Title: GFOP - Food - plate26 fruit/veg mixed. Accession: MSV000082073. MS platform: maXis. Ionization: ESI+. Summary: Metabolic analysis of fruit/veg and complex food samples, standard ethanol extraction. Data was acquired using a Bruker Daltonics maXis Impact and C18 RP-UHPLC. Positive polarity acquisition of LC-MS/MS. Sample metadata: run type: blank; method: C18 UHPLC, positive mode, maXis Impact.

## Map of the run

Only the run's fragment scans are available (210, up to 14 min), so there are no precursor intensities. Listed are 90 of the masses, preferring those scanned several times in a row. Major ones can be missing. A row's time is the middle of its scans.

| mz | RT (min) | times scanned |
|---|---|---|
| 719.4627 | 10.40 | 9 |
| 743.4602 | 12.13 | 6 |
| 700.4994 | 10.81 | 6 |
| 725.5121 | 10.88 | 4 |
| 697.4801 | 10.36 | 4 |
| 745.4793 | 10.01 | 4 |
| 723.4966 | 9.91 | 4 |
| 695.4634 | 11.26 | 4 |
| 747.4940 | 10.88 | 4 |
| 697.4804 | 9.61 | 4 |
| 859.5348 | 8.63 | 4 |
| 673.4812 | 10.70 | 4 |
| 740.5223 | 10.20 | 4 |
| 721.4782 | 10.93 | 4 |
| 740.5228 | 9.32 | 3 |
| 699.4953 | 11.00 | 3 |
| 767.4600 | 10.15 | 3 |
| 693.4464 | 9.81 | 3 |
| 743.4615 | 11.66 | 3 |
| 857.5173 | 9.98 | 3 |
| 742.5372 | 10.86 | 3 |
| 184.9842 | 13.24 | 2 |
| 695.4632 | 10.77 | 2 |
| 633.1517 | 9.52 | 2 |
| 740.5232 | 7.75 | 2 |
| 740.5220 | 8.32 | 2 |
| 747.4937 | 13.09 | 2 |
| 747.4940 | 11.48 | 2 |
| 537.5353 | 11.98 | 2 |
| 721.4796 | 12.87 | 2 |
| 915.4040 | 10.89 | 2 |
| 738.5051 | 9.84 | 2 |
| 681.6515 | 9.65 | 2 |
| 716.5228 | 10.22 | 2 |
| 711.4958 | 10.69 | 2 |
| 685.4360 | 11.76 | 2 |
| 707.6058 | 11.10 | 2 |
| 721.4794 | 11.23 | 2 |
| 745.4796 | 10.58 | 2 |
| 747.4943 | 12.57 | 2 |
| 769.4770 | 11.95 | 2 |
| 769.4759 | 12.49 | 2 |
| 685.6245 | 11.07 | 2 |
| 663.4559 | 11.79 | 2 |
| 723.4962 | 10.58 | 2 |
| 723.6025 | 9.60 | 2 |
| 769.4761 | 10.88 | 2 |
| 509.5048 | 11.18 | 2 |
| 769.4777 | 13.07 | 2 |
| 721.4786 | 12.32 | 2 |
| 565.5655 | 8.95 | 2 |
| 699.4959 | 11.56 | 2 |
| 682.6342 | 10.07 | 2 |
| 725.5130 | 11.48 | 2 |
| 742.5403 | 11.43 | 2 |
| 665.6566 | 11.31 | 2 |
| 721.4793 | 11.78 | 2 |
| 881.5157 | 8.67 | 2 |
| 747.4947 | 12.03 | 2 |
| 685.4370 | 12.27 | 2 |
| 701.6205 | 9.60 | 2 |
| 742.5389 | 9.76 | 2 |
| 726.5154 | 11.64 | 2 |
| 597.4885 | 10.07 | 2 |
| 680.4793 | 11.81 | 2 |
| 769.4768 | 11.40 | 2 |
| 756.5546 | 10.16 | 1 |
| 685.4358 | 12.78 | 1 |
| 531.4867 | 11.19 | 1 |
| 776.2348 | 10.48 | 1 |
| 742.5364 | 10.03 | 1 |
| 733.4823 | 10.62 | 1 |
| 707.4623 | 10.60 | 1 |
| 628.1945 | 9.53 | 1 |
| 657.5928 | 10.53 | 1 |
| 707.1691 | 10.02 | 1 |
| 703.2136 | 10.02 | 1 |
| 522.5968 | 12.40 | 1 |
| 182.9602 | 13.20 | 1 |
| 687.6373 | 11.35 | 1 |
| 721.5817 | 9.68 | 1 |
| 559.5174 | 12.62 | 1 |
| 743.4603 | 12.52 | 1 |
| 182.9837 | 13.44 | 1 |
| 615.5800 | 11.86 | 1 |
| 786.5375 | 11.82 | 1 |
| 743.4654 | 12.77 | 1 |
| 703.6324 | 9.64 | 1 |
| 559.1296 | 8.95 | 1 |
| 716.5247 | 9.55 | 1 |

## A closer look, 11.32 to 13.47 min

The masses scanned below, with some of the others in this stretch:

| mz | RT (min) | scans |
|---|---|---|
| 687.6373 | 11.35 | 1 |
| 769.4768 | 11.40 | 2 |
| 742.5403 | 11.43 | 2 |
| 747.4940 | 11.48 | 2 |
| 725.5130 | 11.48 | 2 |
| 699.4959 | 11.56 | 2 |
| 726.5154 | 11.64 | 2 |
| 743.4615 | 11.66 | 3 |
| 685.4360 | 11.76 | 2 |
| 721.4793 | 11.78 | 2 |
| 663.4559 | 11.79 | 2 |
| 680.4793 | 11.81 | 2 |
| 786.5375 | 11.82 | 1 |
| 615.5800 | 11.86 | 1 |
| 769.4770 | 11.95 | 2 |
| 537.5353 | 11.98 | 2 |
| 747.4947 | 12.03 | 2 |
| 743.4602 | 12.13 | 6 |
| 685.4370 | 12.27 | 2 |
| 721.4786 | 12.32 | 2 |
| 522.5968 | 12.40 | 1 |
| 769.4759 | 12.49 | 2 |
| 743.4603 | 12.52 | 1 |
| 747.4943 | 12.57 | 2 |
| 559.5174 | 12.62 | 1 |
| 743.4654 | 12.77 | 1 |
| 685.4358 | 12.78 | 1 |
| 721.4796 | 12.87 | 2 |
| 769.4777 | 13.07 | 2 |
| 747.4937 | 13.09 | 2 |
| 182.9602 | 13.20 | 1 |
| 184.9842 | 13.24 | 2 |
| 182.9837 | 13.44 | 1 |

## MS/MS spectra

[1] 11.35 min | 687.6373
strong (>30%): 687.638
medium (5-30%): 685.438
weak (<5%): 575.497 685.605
Composition C42H84N2NaO3+; not identified further. Another ion of the same compound would help confirm this.

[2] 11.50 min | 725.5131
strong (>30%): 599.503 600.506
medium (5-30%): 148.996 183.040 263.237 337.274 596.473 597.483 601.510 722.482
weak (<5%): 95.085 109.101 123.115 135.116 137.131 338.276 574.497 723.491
C41H74O8P+; most likely C41H73O8P as [M+H]+. No structure assigned.
Peak formulas, by exact mass: 95.085 C7H11+ | 183.040 C5H12O5P+ | 263.237 C18H31O+ | 337.274 C21H37O3+

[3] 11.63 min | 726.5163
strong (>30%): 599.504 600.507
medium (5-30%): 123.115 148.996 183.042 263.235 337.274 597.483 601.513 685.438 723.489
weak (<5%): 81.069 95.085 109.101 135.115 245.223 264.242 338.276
Candidate ion formulas, none certain: C40H72NO10+ 0.29.

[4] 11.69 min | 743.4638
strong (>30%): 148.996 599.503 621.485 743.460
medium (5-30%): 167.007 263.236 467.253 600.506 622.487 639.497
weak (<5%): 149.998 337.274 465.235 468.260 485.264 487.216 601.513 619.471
Candidate ion formulas, none certain: C41H69NaO8P+ 0.25.

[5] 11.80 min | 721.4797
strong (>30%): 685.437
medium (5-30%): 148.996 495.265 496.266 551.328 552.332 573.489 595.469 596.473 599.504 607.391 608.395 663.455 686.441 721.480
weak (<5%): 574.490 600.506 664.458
Tentative composition C39H71NaO8P+. Some main peaks are unassigned, so the spectrum may be mixed.

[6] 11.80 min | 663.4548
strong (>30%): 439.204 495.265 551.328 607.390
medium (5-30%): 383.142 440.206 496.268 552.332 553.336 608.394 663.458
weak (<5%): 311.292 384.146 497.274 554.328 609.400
Level 2: Tris(2,4-di-tert-butylphenyl)phosphate | C42H63O4P | [M+H]+ | CC(C)(C)c1ccc(OP(=O)(Oc2ccc(C(C)(C)C)cc2C(C)(C)C)Oc2ccc(C(C)(C)C)cc2C(C)(C)C)c(C(C)(C)C)c1.
Peak formulas, by exact mass: 383.142 C22H24O4P+ | 439.204 C26H32O4P+ | 495.265 C30H40O4P+ (C12H24 lost) | 551.328 C34H48O4P+ (C8H16 lost) | 607.390 C38H56O4P+ (C4H8 lost) | 663.458 precursor

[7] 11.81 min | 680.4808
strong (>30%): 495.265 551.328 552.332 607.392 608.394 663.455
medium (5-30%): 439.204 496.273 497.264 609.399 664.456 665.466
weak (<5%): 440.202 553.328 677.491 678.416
Comes out with scan 6, and the two masses fit one molecule, C42H63O4P, as [M+H]+ there and [M+NH4]+ here. [M+NH4]+ of C42H63O4P, probably Tris(2,4-di-tert-butylphenyl)phosphate, CC(C)(C)c1ccc(OP(=O)(Oc2ccc(C(C)(C)C)cc2C(C)(C)C)Oc2ccc(C(C)(C)C)cc2C(C)(C)C)c(C(C)(C)C)c1. Class: Organic phosphoric acids and derivatives.
Peak formulas, by exact mass: 439.204 C26H32O4P+ | 440.202 C25H31NO4P+ | 495.265 C30H40O4P+ (C12H27N lost) | 551.328 C34H48O4P+ (C8H19N lost) | 607.392 C38H56O4P+ (C4H11N lost) | 663.455 C42H64O4P+ (NH3 lost)
Structure candidates for C42H63O4P [M+NH4]+, most likely first: Tris(2,4-di-tert-butylphenyl)phosphate, CC(C)(C)c1ccc(OP(=O)(Oc2ccc(C(C)(C)C)cc2C(C)(C)C)Oc2ccc(C(C)(C)C)cc2C(C)(C)C)c(C(C)(C)C)c1 (80%) | not listed (20%)

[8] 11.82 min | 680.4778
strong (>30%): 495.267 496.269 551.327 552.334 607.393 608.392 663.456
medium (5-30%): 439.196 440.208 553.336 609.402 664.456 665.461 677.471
Appears at about the same time as scan 6, and the two masses fit one molecule, C42H63O4P, as [M+H]+ there and [M+NH4]+ here. [M+NH4]+ of C42H63O4P, probably Tris(2,4-di-tert-butylphenyl)phosphate, CC(C)(C)c1ccc(OP(=O)(Oc2ccc(C(C)(C)C)cc2C(C)(C)C)Oc2ccc(C(C)(C)C)cc2C(C)(C)C)c(C(C)(C)C)c1. Class: Organic phosphoric acids and derivatives.
Peak formulas, by exact mass: 495.267 C30H40O4P+ (C12H27N lost) | 551.327 C34H48O4P+ (C8H19N lost) | 607.393 C38H56O4P+ (C4H11N lost) | 609.402 C38H58O4P+ (C4H9N lost) | 663.456 C42H64O4P+ (NH3 lost)
Structure candidates for C42H63O4P [M+NH4]+, most likely first: Tris(2,4-di-tert-butylphenyl)phosphate, CC(C)(C)c1ccc(OP(=O)(Oc2ccc(C(C)(C)C)cc2C(C)(C)C)Oc2ccc(C(C)(C)C)cc2C(C)(C)C)c(C(C)(C)C)c1 (80%) | not listed (20%)

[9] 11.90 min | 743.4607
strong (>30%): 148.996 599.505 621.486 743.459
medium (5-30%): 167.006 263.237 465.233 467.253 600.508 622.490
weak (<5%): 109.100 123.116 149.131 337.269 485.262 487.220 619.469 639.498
Candidate ion formulas, none certain: C41H69NaO8P+ 0.23.

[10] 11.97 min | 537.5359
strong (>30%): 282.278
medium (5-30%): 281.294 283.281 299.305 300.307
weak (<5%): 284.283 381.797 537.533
Tentatively N-[2-(hexadecanoylamino)ethyl]hexadecanamide, CCCCCCCCCCCCCCCC(=O)NCCNC(=O)CCCCCCCCCCCCCCC or a related isomer (C34H68N2O2, [M+H]+). Class: Fatty Acyls.
Peak formulas, by exact mass: 281.294 C18H37N2+ | 282.278 C18H36NO+ | 299.305 C18H39N2O+ | 537.533 precursor

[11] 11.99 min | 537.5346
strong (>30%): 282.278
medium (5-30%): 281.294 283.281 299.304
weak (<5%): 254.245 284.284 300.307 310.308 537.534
Tentatively N-[2-(hexadecanoylamino)ethyl]hexadecanamide, CCCCCCCCCCCCCCCC(=O)NCCNC(=O)CCCCCCCCCCCCCCC or a related isomer (C34H68N2O2, [M+H]+). Class: Fatty Acyls.
Peak formulas, by exact mass: 281.294 C18H37N2+ | 282.278 C18H36NO+ | 299.304 C18H39N2O+ | 537.534 precursor

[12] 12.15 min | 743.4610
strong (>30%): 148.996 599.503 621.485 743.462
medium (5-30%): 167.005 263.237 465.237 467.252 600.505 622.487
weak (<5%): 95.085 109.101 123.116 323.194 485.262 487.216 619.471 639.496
Candidate ion formulas, none certain: C41H69NaO8P+ 0.29.

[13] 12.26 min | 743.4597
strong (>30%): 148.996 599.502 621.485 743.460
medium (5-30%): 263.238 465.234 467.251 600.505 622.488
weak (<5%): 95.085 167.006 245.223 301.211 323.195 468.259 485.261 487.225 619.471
Candidate ion formulas, none certain: C41H69NaO8P+ 0.27.

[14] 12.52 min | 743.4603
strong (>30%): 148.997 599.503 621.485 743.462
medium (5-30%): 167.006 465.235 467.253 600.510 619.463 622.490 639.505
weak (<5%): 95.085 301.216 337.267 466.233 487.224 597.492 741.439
Candidate ion formulas, none certain: C41H69NaO8P+ 0.19.

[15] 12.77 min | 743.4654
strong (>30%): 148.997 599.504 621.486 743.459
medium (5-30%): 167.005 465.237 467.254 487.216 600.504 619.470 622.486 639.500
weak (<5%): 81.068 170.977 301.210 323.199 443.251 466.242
Candidate ion formulas, none certain: C41H69NaO8P+ 0.17.

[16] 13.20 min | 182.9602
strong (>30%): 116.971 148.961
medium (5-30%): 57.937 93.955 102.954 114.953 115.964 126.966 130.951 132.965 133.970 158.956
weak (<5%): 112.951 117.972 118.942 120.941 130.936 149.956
Likely inorganic or metal-containing ion.

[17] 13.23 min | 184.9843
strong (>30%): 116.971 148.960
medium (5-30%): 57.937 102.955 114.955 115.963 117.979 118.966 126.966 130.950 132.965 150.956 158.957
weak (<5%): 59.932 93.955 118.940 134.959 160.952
Likely inorganic or metal-containing ion.

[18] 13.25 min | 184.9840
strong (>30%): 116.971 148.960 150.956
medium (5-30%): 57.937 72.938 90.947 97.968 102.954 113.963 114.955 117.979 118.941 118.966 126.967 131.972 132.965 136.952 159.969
Likely inorganic or metal-containing ion.

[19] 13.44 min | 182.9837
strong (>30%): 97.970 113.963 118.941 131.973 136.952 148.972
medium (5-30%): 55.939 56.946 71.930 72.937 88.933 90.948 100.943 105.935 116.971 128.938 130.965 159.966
Likely inorganic or metal-containing ion.

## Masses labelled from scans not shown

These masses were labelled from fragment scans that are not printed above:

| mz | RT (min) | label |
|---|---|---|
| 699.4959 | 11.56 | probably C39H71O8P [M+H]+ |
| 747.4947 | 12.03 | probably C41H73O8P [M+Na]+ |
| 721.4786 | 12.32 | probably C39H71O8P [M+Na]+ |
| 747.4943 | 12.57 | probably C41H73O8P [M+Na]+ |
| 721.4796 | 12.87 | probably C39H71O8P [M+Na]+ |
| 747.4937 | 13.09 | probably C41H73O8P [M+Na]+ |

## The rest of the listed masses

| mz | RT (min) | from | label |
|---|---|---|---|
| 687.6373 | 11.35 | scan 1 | probably C42H84N2NaO3+ |
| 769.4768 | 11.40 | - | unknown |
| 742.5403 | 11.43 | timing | probably [M+NH4]+ of the molecule that gives 725.5130 (C41H73O8P) |
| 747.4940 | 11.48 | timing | probably [M+Na]+ of the molecule that gives 725.5130 (C41H73O8P) |
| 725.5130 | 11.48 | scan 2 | probably C41H73O8P [M+H]+ |
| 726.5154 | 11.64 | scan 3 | unknown |
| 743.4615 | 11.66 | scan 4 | unknown |
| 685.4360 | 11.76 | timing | probably [M+Na]+ of the molecule that gives 663.4559 (putatively Tris(2,4-di-tert-butylphenyl)phosphate), usually a lab contaminant |
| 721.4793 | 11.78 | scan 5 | tentatively C39H71NaO8P+ (the spectrum may be mixed) |
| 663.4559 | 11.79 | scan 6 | putatively Tris(2,4-di-tert-butylphenyl)phosphate, C42H63O4P [M+H]+, usually a lab contaminant |
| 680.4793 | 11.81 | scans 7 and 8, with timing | probably [M+NH4]+ of the molecule that gives 663.4559 (putatively Tris(2,4-di-tert-butylphenyl)phosphate), usually a lab contaminant |
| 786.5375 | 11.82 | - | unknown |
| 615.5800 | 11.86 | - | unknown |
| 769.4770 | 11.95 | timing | probably [M+2Na-H]+ of the molecule that gives 747.4947 (C41H73O8P) |
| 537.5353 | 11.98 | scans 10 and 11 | tentatively N-[2-(hexadecanoylamino)ethyl]hexadecanamide or an isomer, C34H68N2O2 [M+H]+, usually a lab contaminant |
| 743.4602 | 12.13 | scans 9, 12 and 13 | unknown |
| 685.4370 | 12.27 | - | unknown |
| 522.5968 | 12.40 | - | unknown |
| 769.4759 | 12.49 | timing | probably [M+2Na-H]+ of the molecule that gives 747.4943 (C41H73O8P) |
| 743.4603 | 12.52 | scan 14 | unknown |
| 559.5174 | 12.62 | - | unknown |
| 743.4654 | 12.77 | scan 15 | unknown |
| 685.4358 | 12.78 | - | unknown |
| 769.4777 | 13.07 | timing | probably [M+2Na-H]+ of the molecule that gives 747.4937 (C41H73O8P) |
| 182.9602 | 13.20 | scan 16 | probably an inorganic or metal-containing ion |
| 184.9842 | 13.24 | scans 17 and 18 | probably an inorganic or metal-containing ion |
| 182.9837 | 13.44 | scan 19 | probably an inorganic or metal-containing ion |

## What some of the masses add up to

- At 11.48 min, 3 masses probably come from one molecule, C41H73O8P: 725.5130 [M+H]+, 747.4940 [M+Na]+ and 742.5403 [M+NH4]+.
- At 11.79 min, 3 masses probably come from one molecule, putatively Tris(2,4-di-tert-butylphenyl)phosphate (C42H63O4P), usually a lab contaminant: 663.4559 [M+H]+, 685.4360 [M+Na]+ and 680.4793 [M+NH4]+.
- At 12.03 min, 2 masses probably come from one molecule, C41H73O8P: 747.4947 [M+Na]+ and 769.4770 [M+2Na-H]+.
- At 12.57 min, 2 masses probably come from one molecule, C41H73O8P: 747.4943 [M+Na]+ and 769.4759 [M+2Na-H]+.
- At 13.09 min, 2 masses probably come from one molecule, C41H73O8P: 747.4937 [M+Na]+ and 769.4777 [M+2Na-H]+.